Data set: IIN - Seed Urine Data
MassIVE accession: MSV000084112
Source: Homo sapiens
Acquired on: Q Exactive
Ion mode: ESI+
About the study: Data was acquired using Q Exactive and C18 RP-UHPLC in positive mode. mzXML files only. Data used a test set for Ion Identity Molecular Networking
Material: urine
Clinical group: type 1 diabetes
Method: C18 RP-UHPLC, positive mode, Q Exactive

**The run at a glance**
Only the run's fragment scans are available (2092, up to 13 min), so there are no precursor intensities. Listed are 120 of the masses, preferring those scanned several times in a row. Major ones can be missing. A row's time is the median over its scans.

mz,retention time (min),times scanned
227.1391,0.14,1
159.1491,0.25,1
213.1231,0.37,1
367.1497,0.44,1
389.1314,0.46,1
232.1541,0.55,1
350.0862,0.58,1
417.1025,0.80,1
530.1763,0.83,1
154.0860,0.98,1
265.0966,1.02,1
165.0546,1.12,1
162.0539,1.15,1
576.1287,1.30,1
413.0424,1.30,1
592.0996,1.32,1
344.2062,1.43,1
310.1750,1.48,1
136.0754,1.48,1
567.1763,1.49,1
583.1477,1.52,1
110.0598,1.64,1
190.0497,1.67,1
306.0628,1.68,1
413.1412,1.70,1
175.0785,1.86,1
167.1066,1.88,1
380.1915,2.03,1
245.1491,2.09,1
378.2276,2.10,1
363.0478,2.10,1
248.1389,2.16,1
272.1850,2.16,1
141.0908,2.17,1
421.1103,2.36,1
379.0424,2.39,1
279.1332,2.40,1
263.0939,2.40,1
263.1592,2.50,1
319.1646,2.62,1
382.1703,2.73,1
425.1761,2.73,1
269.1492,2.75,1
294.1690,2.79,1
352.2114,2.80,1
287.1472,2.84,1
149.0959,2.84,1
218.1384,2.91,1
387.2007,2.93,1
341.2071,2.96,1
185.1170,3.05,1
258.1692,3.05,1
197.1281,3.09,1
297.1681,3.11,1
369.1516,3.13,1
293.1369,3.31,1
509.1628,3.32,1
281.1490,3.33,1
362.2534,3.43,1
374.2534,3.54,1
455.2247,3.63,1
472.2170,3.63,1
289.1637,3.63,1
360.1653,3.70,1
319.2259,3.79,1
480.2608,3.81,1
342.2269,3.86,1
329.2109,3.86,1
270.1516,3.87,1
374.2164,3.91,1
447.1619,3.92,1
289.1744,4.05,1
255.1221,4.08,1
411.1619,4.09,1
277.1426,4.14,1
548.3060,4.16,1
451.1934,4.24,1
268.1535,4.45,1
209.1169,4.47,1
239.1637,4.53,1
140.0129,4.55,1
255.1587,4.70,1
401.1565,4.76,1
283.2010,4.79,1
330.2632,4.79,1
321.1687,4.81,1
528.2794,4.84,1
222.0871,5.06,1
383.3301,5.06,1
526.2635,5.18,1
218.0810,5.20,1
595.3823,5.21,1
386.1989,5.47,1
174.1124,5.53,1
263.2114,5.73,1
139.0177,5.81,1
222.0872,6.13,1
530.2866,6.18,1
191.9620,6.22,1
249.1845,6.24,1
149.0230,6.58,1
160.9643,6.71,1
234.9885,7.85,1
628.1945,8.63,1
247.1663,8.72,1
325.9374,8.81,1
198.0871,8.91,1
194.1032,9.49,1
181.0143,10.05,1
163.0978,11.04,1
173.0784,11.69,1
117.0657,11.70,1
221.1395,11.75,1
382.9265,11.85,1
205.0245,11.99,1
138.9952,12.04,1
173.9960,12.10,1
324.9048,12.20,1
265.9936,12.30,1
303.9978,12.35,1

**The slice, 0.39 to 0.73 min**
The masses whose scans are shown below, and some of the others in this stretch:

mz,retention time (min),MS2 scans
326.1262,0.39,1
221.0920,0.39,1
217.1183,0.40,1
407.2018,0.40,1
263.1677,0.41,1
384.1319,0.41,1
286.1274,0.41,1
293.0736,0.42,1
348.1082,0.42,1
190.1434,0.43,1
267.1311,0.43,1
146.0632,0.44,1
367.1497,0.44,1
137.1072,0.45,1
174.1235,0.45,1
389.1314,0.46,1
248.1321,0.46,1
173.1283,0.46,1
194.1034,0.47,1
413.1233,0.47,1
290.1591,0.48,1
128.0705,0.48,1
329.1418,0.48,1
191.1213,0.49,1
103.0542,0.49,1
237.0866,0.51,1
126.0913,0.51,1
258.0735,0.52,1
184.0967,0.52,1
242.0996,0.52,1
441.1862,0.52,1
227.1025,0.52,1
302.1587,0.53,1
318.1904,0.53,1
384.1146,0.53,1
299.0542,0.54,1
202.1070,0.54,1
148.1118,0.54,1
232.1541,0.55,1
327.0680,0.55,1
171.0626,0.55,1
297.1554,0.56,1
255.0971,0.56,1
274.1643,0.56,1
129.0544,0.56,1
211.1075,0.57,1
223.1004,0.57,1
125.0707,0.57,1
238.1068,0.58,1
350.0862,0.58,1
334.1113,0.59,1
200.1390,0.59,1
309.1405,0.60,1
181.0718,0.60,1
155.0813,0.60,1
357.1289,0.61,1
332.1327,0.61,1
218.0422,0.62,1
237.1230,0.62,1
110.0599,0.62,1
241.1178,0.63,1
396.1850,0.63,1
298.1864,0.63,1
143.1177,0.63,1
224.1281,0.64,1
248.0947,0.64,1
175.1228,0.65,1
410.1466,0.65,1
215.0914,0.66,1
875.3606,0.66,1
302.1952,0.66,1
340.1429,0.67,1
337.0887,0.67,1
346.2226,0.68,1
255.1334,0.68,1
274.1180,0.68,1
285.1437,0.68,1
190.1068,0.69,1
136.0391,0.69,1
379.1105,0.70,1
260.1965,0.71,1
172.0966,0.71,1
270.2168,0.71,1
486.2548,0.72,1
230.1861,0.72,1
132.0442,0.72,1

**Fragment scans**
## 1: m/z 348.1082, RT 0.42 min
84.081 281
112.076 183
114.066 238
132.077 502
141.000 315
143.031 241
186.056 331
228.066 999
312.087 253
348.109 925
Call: Ion C12H23NNaO7S+, likely [M+Na]+ of C12H23NO7S; structure open. Another ion of the same compound would help confirm this.
Peaks: 84.081 C5H10N+; 112.076 C6H10NO+; 141.000 C6H5O2S+; 143.031 C4H8NaO4+; 186.056 C6H13NNaO2S+; 228.066 C8H15NNaO3S+; 348.109 precursor

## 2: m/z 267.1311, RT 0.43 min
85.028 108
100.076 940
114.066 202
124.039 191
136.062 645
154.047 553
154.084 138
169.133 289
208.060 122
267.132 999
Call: Ion C11H20N2NaO4+, likely [M+Na]+ of C11H20N2O4; structure open. Likely class: Carboxylic acids and derivatives.
Peaks: 85.028 C4H5O2+; 100.076 C5H10NO+; 124.039 C6H6NO2+; 154.047 C5H9NNaO3+; 154.084 C6H13NNaO2+; 169.133 C9H17N2O+ (C2H3NaO3 lost); 267.132 precursor

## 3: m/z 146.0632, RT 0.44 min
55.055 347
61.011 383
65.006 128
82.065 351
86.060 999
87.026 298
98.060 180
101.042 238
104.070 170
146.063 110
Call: Ion formula C6H12NOS+; adduct and structure open. A better scan would help confirm this.
Peaks: 55.055 C4H7+ (C2H5NOS lost); 61.011 C2H5S+ (C4H7NO lost); 65.006 CH5OS+ (C5H7N lost); 82.065 C5H8N+ (CH4OS lost); 86.060 C4H8NO+ (C2H4S lost); 87.026 C4H7S+ (C2H5NO lost); 98.060 C5H8NO+ (CH4S lost); 101.042 C5H9S+ (CH3NO lost); 146.063 precursor

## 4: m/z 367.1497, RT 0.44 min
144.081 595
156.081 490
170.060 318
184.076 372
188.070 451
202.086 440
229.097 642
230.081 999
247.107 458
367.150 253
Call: C17H23N2O7+ fits the precursor's mass; [M+H]+ of C17H22N2O7. Structure not assigned.
Peaks: 144.081 C10H10N+; 156.081 C11H10N+; 170.060 C11H8NO+; 184.076 C12H10NO+; 188.070 C11H10NO2+; 202.086 C12H12NO2+; 229.097 C13H13N2O2+; 230.081 C13H12NO3+; 247.107 C13H15N2O3+; 367.150 precursor

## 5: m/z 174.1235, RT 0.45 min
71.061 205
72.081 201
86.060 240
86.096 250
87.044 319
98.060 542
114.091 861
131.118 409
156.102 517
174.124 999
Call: Ion C7H16N3O2+, likely [M+H]+ of C7H15N3O2; structure open.
Peaks: 71.061 C3H7N2+; 72.081 C4H10N+; 86.060 C4H8NO+ (C3H8N2O lost); 86.096 C5H12N+ (C2H4N2O2 lost); 87.044 C4H7O2+ (C3H9N3 lost); 98.060 C5H8NO+ (C2H8N2O lost); 114.091 C6H12NO+ (CH4N2O lost); 131.118 C6H15N2O+ (HNCO lost); 174.124 precursor
Possible structures for C7H15N3O2 [M+H]+ (probability): CN=C(NC)NCCCC(=O)O (in silico): 9%; N-[4-(carbamoylamino)butyl]acetamide, CC(=O)NCCCCNC(N)=O (in silico): 9%; none of these: 82%

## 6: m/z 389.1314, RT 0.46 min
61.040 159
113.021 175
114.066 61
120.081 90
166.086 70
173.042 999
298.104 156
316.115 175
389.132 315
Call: Appears at about the same time as scan 4, and the two masses fit one molecule, C17H22N2O7, as [M+H]+ there and [M+Na]+ here. So this ion is probably C17H22N2NaO7+.
Peaks: 113.021 C3H6NaO3+; 120.081 C8H10N+; 166.086 C9H12NO2+; 173.042 C5H10NaO5+; 298.104 C15H17NNaO4+ (C2H5NO3 lost); 316.115 C15H19NNaO5+ (C2H3NO2 lost); 389.132 precursor
Possible structures for C17H22N2O7 [M+Na]+ (probability): O=C(O)C1Cc2c([nH]c3ccccc23)C(C(O)C(O)C(O)C(O)CO)N1: 49%; Tryptophan 2-C-mannoside, NC(Cc1c(C2OC(CO)C(O)C(O)C2O)[nH]c2ccccc12)C(=O)O: 15%; CCC(O)C(O)(O)C(O)(O)C1NC(C(=O)O)Cc2c1[nH]c1ccccc21: 4%; none of these: 32%

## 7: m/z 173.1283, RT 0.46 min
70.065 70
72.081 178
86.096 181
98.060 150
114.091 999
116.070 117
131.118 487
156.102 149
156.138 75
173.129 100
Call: Ion formula C8H17N2O2+; adduct and structure open. Likely class: Carboxylic acids and derivatives.
Peaks: 70.065 C4H8N+; 72.081 C4H10N+; 86.096 C5H12N+ (C3H5NO2 lost); 98.060 C5H8NO+ (C3H9NO lost); 114.091 C6H12NO+ (C2H5NO lost); 116.070 C5H10NO2+ (C3H7N lost); 131.118 C6H15N2O+ (C2H2O lost); 156.102 C8H14NO2+ (NH3 lost); 173.129 precursor

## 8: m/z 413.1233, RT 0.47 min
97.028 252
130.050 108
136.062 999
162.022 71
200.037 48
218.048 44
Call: Ion C15H21N6O6S+, likely [M+H]+ of C15H20N6O6S; structure open. Likely class: 5'-deoxyribonucleosides.
Peaks: 97.028 C5H5O2+; 130.050 C5H8NO3+; 136.062 C5H6N5+; 162.022 C5H8NO3S+; 200.037 C8H10NO3S+; 218.048 C8H12NO4S+
Possible structures for C15H20N6O6S [M+H]+ (probability): CC(=O)NC(CSCC1OC(n2cnc3c(N)ncnc32)C(O)C1O)C(=O)O (in silico): 22%; none of these: 78%

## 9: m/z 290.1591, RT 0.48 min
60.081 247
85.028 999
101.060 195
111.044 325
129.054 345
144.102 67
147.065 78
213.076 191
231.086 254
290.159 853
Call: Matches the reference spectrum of CAR 6:1;O2: C13H23NO6, ion [M+H]+.
Peaks: 60.081 C3H10N+; 85.028 C4H5O2+; 101.060 C5H9O2+; 111.044 C6H7O2+; 129.054 C6H9O3+; 144.102 C7H14NO2+; 213.076 C10H13O5+; 231.086 C10H15O6+ (C3H9N lost); 290.159 precursor

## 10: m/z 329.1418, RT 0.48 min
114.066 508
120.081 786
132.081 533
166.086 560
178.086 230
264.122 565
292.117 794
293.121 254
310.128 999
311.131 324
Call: Fragments with one fitting formula: 132.081 C9H10N+, 120.081 C8H10N+, 114.066 C4H8N3O+. Commonly read as 120.081 (phenylalanine immonium), though other structures fit.

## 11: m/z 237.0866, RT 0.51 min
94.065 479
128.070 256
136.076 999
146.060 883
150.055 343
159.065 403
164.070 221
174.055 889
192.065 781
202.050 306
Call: C11H12N2O4, [M+H]+: Formylkynurenine or an isomer (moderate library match). C(=O)(CC(N)C(=O)O)c1ccccc1NC=O.
Peaks: 94.065 C6H8N+; 136.076 C8H10NO+; 146.060 C9H8NO+ (C2H5NO3 lost); 150.055 C8H8NO2+ (C3H5NO2 lost); 164.070 C9H10NO2+ (C2H3NO2 lost); 174.055 C10H8NO2+ (CH5NO2 lost); 192.065 C10H10NO3+ (CH3NO lost); 202.050 C11H8NO3+ (H2O + NH3 lost)

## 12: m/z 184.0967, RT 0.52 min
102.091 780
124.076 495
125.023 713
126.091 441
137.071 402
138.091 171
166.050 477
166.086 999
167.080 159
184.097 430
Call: Ion formula C9H14NO3+; adduct and structure open.
Peaks: 102.091 C5H12NO+ (C4H2O2 lost); 124.076 C7H10NO+ (C2H4O2 lost); 125.023 C6H5O3+ (C3H9N lost); 126.091 C7H12NO+ (C2H2O2 lost); 138.091 C8H12NO+ (CH2O2 lost); 166.086 C9H12NO2+ (H2O lost); 184.097 precursor

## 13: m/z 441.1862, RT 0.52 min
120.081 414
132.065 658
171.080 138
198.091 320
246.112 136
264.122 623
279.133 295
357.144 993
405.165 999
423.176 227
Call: Ion C20H29N2O9+, likely [M+H]+ of C20H28N2O9; structure open.
Peaks: 120.081 C8H10N+; 132.065 C5H10NO3+; 171.080 C12H11O+; 198.091 C13H12NO+; 246.112 C14H16NO3+; 264.122 C14H18NO4+; 279.133 C14H19N2O4+; 357.144 C19H21N2O5+; 405.165 C20H25N2O7+ (2 H2O lost); 423.176 C20H27N2O8+ (H2O lost)
Possible structures for C20H28N2O9 [M+H]+ (probability): O=C(CNC(Cc1ccccc1)C(=O)N1CC(O)CC1C(=O)O)C(O)C(O)C(O)CO (in silico): 19%; none of these: 81%

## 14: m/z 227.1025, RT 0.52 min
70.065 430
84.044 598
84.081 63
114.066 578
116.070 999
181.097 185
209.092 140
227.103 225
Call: Tentatively PyroGlu-Pro, O=C1CCC(C(=O)N2CCCC2C(=O)O)N1 or a related isomer (C10H14N2O4, [M+H]+).
Peaks: 70.065 C4H8N+; 84.044 C4H6NO+; 84.081 C5H10N+; 116.070 C5H10NO2+; 181.097 C9H13N2O2+ (CH2O2 lost); 209.092 C10H13N2O3+ (H2O lost); 227.103 precursor

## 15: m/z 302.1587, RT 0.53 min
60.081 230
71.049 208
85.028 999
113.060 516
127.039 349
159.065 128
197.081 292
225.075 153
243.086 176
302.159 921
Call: acylcarnitine; CAR 7:2;O2; C14H23NO6; [M+H]+. Only the carbons, unsaturation and extra oxygens of the chain are known.
Peaks: 60.081 C3H10N+; 71.049 C4H7O+; 85.028 C4H5O2+; 113.060 C6H9O2+; 127.039 C6H7O3+; 159.065 C7H11O4+; 197.081 C10H13O4+; 225.075 C11H13O5+; 243.086 C11H15O6+ (C3H9N lost); 302.159 precursor

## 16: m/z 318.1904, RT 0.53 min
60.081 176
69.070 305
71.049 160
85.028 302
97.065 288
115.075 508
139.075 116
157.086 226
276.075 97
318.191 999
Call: Fragments are those of a acylcarnitine. Mass fits CAR 8:1;O2, C15H27NO6, as [M+H]+. Only the carbons, unsaturation and extra oxygens of the chain are known.
Peaks: 60.081 C3H10N+; 69.070 C5H9+; 71.049 C4H7O+; 85.028 C4H5O2+; 97.065 C6H9O+; 115.075 C6H11O2+; 139.075 C8H11O2+; 157.086 C8H13O3+; 318.191 precursor

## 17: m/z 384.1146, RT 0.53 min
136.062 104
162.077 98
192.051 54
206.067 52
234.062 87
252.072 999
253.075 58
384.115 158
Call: C14H17N5O8, seen as [M+H]+. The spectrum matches S-N6-succinyladenosine, n1cnc2c(ncn2C2OC(CO)C(O)C2O)c1NC(CC(=O)O)C(=O)O (MSI level 2). Isomers are not excluded.
Peaks: 136.062 C5H6N5+ protonated adenine; 162.077 C7H8N5+; 192.051 C7H6N5O2+; 206.067 C8H8N5O2+; 234.062 C9H8N5O3+; 252.072 C9H10N5O4+ (*n1cnc2c(NC(CC(=O)O)C(=O)O)ncnc21); 384.115 precursor

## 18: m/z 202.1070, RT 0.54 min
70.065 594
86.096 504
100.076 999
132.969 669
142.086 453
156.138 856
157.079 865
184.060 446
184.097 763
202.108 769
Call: Ion C9H16NO4+, likely [M+H]+ of C9H15NO4; structure open.
Peaks: 70.065 C4H8N+; 86.096 C5H12N+; 100.076 C5H10NO+; 142.086 C7H12NO2+ (C2H4O2 lost); 184.097 C9H14NO3+ (H2O lost); 202.108 precursor

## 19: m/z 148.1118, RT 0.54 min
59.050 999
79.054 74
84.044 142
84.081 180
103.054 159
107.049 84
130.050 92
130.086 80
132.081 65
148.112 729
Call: Ion formula C10H14N+; adduct and structure open. A better scan would help confirm this.

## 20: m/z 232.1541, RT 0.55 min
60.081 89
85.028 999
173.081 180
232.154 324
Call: CAR 4:0, C11H21NO4, [M+H]+; acylcarnitine by its class-specific fragments.
Peaks: 60.081 C3H10N+; 85.028 C4H5O2+; 173.081 C8H13O4+ (C3H9N lost); 232.154 precursor

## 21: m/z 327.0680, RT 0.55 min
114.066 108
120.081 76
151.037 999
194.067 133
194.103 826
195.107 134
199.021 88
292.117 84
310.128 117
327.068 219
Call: Ion C12H16NaO9+, likely [M+Na]+ of C12H16O9; structure open.

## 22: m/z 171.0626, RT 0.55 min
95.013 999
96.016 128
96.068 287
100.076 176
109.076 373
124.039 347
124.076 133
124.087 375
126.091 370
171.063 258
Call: Tentative composition C6H12NaO4+. A better scan would help confirm this. Some main peaks are unassigned, so the spectrum may be mixed.

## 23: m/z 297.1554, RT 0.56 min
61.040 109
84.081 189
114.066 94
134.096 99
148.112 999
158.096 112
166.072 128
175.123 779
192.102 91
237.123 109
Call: Fragments with one fitting formula: 158.096 C11H12N+, 148.112 C10H14N+, 134.096 C9H12N+, 114.066 C4H8N3O+, 84.081 C5H10N+. Commonly read as 84.081 (lysine or pipecolate immonium), though other structures fit. Candidate ion formulas, none certain: C13H21N4O4+, score 0.40.

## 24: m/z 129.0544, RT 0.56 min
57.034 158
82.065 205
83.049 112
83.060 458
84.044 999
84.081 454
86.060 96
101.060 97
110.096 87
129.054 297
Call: Mass differences fit CH2O2 to 83.049. Fragments with one fitting formula: 101.060 C5H9O2+, 84.044 C4H6NO+, 83.060 C4H7N2+, 83.049 C5H7O+, 57.034 C3H5O+. Commonly read as 84.044 (glutamate or glutamine fragment), though other structures fit.

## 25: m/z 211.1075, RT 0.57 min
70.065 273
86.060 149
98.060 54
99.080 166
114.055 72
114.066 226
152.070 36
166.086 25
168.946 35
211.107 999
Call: Ion C10H15N2O3+, likely [M+H]+ of C10H14N2O3; structure open. Likely class: Carboxylic acids and derivatives.
Peaks: 70.065 C4H8N+; 86.060 C4H8NO+; 98.060 C5H8NO+; 99.080 C6H11O+; 114.055 C5H8NO2+ (C5H7NO lost); 152.070 C8H10NO2+ (C2H5NO lost); 166.086 C9H12NO2+ (CH3NO lost); 211.107 precursor
Possible structures for C10H14N2O3 [M+H]+ (probability): Cyclic-Pro-hyp, O=C1C2CC(O)CN2C(=O)C2CCCN12: 30%; C=CCC1C(=O)N2CCCC2C(=O)N1O: 3%; none of these: 67%

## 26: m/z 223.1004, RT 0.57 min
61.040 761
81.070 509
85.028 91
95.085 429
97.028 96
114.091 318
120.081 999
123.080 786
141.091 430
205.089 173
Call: Fragments with one fitting formula: 120.081 C8H10N+, 95.085 C7H11+, 81.070 C6H9+. Commonly read as 120.081 (phenylalanine immonium), though other structures fit.

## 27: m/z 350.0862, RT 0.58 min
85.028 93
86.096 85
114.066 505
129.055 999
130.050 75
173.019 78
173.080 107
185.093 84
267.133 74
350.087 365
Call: Tentative composition C16H16NO8+. Another ion of the same compound would help confirm this.
Peaks: 85.028 C4H5O2+; 129.055 C6H9O3+; 130.050 C5H8NO3+; 350.087 precursor

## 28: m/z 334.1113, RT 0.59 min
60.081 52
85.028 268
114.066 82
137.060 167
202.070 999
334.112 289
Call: Ion C12H17N5NaO5+, likely [M+Na]+ of C12H17N5O5; structure open.
Peaks: 60.081 C3H10N+; 85.028 C4H5O2+; 114.066 C4H8N3O+; 137.060 C8H9O2+; 202.070 C7H9N5NaO+; 334.112 precursor
Possible structures for C12H17N5O5 [M+Na]+ (probability): N2,N2-Dimethylguanosine, CN(C)c1nc2c(ncn2C2OC(CO)C(O)C2O)c(=O)[nH]1: 23%; none of these: 77%

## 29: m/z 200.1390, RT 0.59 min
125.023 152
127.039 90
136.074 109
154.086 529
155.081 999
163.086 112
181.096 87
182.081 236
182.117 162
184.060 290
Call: Tentative composition C9H18N3O2+.
Peaks: 154.086 C8H12NO2+ (CH6N2 lost); 155.081 C7H11N2O2+ (C2H7N lost)

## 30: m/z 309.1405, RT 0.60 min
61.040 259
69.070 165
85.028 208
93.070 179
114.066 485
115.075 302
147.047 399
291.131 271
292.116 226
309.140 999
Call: Mass differences fit H2O to 291.131. Fragments with one fitting formula: 115.075 C6H11O2+, 114.066 C4H8N3O+, 93.070 C7H9+, 85.028 C4H5O2+, 69.070 C5H9+.

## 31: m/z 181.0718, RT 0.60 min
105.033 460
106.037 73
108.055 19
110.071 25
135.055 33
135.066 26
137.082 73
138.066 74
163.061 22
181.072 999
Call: Ion formula C7H9N4O2+; adduct and structure open.

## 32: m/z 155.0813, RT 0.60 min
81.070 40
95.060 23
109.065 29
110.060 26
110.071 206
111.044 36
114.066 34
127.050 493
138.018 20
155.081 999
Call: Ion C7H11N2O2+, likely [M+H]+ of C7H10N2O2; structure open.
Peaks: 81.070 C6H9+ (CH2N2O2 lost); 95.060 C5H7N2+ (C2H4O2 lost); 110.060 C6H8NO+ (CH3NO lost); 111.044 C6H7O2+ (CH4N2 lost); 127.050 C5H7N2O2+ (C2H4 lost); 155.081 precursor

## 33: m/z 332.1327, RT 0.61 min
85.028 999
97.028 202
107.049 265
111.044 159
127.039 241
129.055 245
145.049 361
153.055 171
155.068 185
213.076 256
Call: Tentatively O=C(O)Cc1ccc(OC2OC(CO)C(O)C(O)C2O)cc1 or a related isomer (C14H18O8, [M+NH4]+).
Peaks: 85.028 C4H5O2+; 97.028 C5H5O2+; 107.049 C7H7O+; 111.044 C6H7O2+; 127.039 C6H7O3+; 129.055 C6H9O3+; 145.049 C6H9O4+; 153.055 C8H9O3+; 213.076 C10H13O5+
Possible structures for C14H18O8 [M+NH4]+ (probability): O=C(O)Cc1ccc(OC2OC(CO)C(O)C(O)C2O)cc1: 10%; none of these: 90%

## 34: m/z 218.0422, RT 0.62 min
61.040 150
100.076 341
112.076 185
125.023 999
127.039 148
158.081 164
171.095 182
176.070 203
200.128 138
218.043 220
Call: Tentative composition C9H9NNaO4+. Another ion of the same compound would help confirm this.

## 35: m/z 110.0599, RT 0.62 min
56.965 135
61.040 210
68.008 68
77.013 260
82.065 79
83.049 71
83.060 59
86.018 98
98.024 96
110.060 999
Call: Tentative composition C6H8NO+.

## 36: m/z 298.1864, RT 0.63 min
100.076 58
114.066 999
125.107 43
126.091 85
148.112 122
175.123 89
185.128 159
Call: Fragments with one fitting formula: 114.066 C4H8N3O+. Candidate ion formulas, none certain: C13H24N5O3+, score 0.15.

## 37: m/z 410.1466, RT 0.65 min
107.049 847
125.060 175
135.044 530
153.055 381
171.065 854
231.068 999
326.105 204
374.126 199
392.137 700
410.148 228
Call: Mass differences fit H2O to 392.137, 2 H2O to 374.126. Fragments with one fitting formula: 153.055 C8H9O3+, 125.060 C7H9O2+, 107.049 C7H7O+. Candidate ion formulas, none certain: C16H28NO9S+, score 0.41; C18H25N3O6P+, score 0.10; C19H25ClN3O5+, score 0.09.

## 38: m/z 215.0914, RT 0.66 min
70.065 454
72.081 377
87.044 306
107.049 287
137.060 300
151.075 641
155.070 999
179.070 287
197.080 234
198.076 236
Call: Mass differences fit H2O to 197.080, 2 H2O to 179.070, C2H4O2 to 155.070, CH2O2 + H2O to 151.075. Fragments with one fitting formula: 155.070 C8H11O3+, 107.049 C7H7O+, 87.044 C4H7O2+, 72.081 C4H10N+, 70.065 C4H8N+. Commonly read as 70.065 (proline immonium), though other structures fit.

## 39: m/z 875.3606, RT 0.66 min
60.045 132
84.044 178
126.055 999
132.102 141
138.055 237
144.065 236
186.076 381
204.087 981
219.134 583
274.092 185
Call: Tentative composition C34H59N4O22+.
Peaks: 60.045 C2H6NO+; 84.044 C4H6NO+; 126.055 C6H8NO2+; 132.102 C6H14NO2+; 138.055 C7H8NO2+; 144.065 C6H10NO3+; 186.076 C8H12NO4+; 204.087 C8H14NO5+; 219.134 C9H19N2O4+; 274.092 C11H16NO7+

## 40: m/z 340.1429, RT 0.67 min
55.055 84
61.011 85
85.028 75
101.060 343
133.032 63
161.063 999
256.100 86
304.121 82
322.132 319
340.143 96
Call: Mass differences fit H2O to 322.132. Fragments with one fitting formula: 101.060 C5H9O2+, 85.028 C4H5O2+, 55.055 C4H7+.

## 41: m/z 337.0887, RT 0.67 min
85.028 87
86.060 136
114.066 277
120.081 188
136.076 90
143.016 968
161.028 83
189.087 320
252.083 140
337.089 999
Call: Elutes with scan 33, and together they fit one molecule, C14H18O8, as [M+NH4]+ there and [M+Na]+ here. From this scan alone: Fragments with one fitting formula: 136.076 C8H10NO+, 120.081 C8H10N+, 114.066 C4H8N3O+, 86.060 C4H8NO+, 85.028 C4H5O2+. Commonly read as 120.081 (phenylalanine immonium), though other structures fit.

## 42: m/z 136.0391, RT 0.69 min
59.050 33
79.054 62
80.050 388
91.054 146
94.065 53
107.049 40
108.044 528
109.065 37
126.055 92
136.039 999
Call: [M+H-H2O]+ of C7H7NO3; best candidate, uncertain: 5-Aminosalicylic acid, Nc1ccc(O)c(C(=O)O)c1. Likely class: Benzene and substituted derivatives.
Peaks: 80.050 C5H6N+ (C2O2 lost); 108.044 C6H6NO+ (CO lost); 136.039 precursor
Possible structures for C7H7NO3 [M+H-H2O]+ (probability): 5-Aminosalicylic acid, Nc1ccc(O)c(C(=O)O)c1: 64%; 3-Hydroxyanthranilic acid, Nc1c(O)cccc1C(=O)O: 6%; 3-aminosalicylic acid, Nc1cccc(C(=O)O)c1O: 4%; none of these: 26%

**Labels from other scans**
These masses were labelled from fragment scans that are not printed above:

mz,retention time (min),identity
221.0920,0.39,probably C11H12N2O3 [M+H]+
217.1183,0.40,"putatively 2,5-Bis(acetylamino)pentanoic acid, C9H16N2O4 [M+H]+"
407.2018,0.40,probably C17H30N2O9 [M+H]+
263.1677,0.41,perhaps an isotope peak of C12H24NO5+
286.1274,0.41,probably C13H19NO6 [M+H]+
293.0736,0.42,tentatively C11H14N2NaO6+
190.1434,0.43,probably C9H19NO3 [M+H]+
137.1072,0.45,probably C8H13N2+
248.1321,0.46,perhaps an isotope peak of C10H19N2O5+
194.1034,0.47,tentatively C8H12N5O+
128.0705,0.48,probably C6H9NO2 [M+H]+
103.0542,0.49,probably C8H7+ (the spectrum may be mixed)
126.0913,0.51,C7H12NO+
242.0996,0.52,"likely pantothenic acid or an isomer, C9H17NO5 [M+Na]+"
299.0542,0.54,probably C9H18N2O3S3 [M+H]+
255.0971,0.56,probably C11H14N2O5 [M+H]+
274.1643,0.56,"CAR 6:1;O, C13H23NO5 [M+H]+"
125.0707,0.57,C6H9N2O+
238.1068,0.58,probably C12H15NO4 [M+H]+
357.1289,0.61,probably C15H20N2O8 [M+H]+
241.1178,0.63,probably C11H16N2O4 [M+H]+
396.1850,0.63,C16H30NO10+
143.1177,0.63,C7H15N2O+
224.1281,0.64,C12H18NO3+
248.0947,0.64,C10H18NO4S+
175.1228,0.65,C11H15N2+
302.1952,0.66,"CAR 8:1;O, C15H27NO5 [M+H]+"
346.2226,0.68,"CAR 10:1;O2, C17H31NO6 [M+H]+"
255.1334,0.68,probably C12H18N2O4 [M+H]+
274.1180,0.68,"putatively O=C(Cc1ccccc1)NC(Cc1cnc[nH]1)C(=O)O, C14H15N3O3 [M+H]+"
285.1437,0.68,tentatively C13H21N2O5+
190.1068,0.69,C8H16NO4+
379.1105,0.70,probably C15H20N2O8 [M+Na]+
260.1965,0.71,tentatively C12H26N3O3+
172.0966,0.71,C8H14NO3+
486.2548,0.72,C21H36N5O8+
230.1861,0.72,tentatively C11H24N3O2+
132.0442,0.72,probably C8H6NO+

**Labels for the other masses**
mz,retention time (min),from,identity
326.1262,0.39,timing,probably [M+H]+ of the molecule that gives 348.1082 (C12H23NO7S)
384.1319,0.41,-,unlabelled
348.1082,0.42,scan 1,probably C12H23NO7S [M+Na]+
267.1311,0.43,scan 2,probably C11H20N2O4 [M+Na]+
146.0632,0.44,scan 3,probably C6H12NOS+
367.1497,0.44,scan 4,probably C17H22N2O7 [M+H]+
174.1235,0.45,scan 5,probably C7H15N3O2 [M+H]+
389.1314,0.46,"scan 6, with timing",probably [M+Na]+ of the molecule that gives 367.1497 (C17H22N2O7)
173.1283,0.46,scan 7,C8H17N2O2+
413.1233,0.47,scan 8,probably C15H20N6O6S [M+H]+
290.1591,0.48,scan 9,"putatively CAR 6:1;O2, C13H23NO6 [M+H]+"
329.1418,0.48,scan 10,unlabelled
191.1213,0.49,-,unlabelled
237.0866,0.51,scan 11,"tentatively Formylkynurenine or an isomer, C11H12N2O4 [M+H]+"
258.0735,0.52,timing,probably [M+K]+ of the molecule that gives 242.0996 (likely pantothenic acid or an isomer)
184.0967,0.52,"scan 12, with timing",probably [M+H-H2O]+ of the molecule that gives 202.1070 (C9H15NO4)
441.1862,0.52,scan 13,probably C20H28N2O9 [M+H]+
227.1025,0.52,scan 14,"tentatively PyroGlu-Pro or an isomer, C10H14N2O4 [M+H]+"
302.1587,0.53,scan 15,"CAR 7:2;O2, C14H23NO6 [M+H]+"
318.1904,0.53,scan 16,"CAR 8:1;O2, C15H27NO6 [M+H]+"
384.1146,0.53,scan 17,"putatively S-N6-succinyladenosine, C14H17N5O8 [M+H]+"
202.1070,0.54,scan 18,probably C9H15NO4 [M+H]+
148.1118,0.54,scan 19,probably C10H14N+
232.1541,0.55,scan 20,"CAR 4:0, C11H21NO4 [M+H]+"
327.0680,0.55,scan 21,probably C12H16O9 [M+Na]+
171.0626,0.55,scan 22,tentatively C6H12NaO4+ (the spectrum may be mixed)
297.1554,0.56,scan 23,unlabelled
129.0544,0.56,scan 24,unlabelled
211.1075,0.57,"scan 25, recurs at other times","probably C10H14N2O3 [M+H]+ (perhaps background, or a peak's tail)"
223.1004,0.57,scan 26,unlabelled
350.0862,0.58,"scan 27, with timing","tentatively C16H16NO8+, though it may just be [M+K]+ of the molecule that gives 334.1113 (C12H17N5O5)"
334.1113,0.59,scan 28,probably C12H17N5O5 [M+Na]+
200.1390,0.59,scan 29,tentatively C9H18N3O2+
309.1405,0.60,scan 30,unlabelled
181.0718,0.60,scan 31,probably C7H9N4O2+
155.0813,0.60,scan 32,probably C7H10N2O2 [M+H]+
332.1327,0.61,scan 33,"tentatively O=C(O)Cc1ccc(OC2OC(CO)C(O)C(O)C2O)cc1 or an isomer, C14H18O8 [M+NH4]+"
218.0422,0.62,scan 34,tentatively C9H9NNaO4+
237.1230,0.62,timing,probably [M+H-H2O]+ of the molecule that gives 255.1334 (C12H18N2O4)
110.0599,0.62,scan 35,tentatively C6H8NO+
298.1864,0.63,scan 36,unlabelled
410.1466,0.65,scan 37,unlabelled
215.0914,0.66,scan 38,unlabelled
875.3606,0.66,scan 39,tentatively C34H59N4O22+
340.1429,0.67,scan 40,unlabelled
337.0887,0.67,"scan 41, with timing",probably [M+Na]+ of the molecule that gives 332.1327 (tentatively O=C(O)Cc1ccc(OC2OC(CO)C(O)C(O)C2O)cc1 or an isomer)
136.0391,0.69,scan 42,"tentatively 5-Aminosalicylic acid, C7H7NO3 [M+H-H2O]+"
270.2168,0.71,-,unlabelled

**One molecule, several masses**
- At 0.42 min, 2 masses probably come from one molecule, C12H23NO7S: 348.1082 [M+Na]+ and 326.1262 [M+H]+.
- At 0.44 min, 2 masses probably come from one molecule, C17H22N2O7: 367.1497 [M+H]+ and 389.1314 [M+Na]+.
- At 0.52 min, 2 masses probably come from one molecule, likely pantothenic acid or an isomer (C9H17NO5): 242.0996 [M+Na]+ and 258.0735 [M+K]+.
- At 0.54 min, 2 masses probably come from one molecule, C9H15NO4: 202.1070 [M+H]+ and 184.0967 [M+H-H2O]+.
- At 0.61 min, 2 masses probably come from one molecule, tentatively O=C(O)Cc1ccc(OC2OC(CO)C(O)C(O)C2O)cc1 or an isomer (C14H18O8): 332.1327 [M+NH4]+ and 337.0887 [M+Na]+.
- At 0.68 min, 2 masses probably come from one molecule, C12H18N2O4: 255.1334 [M+H]+ and 237.1230 [M+H-H2O]+.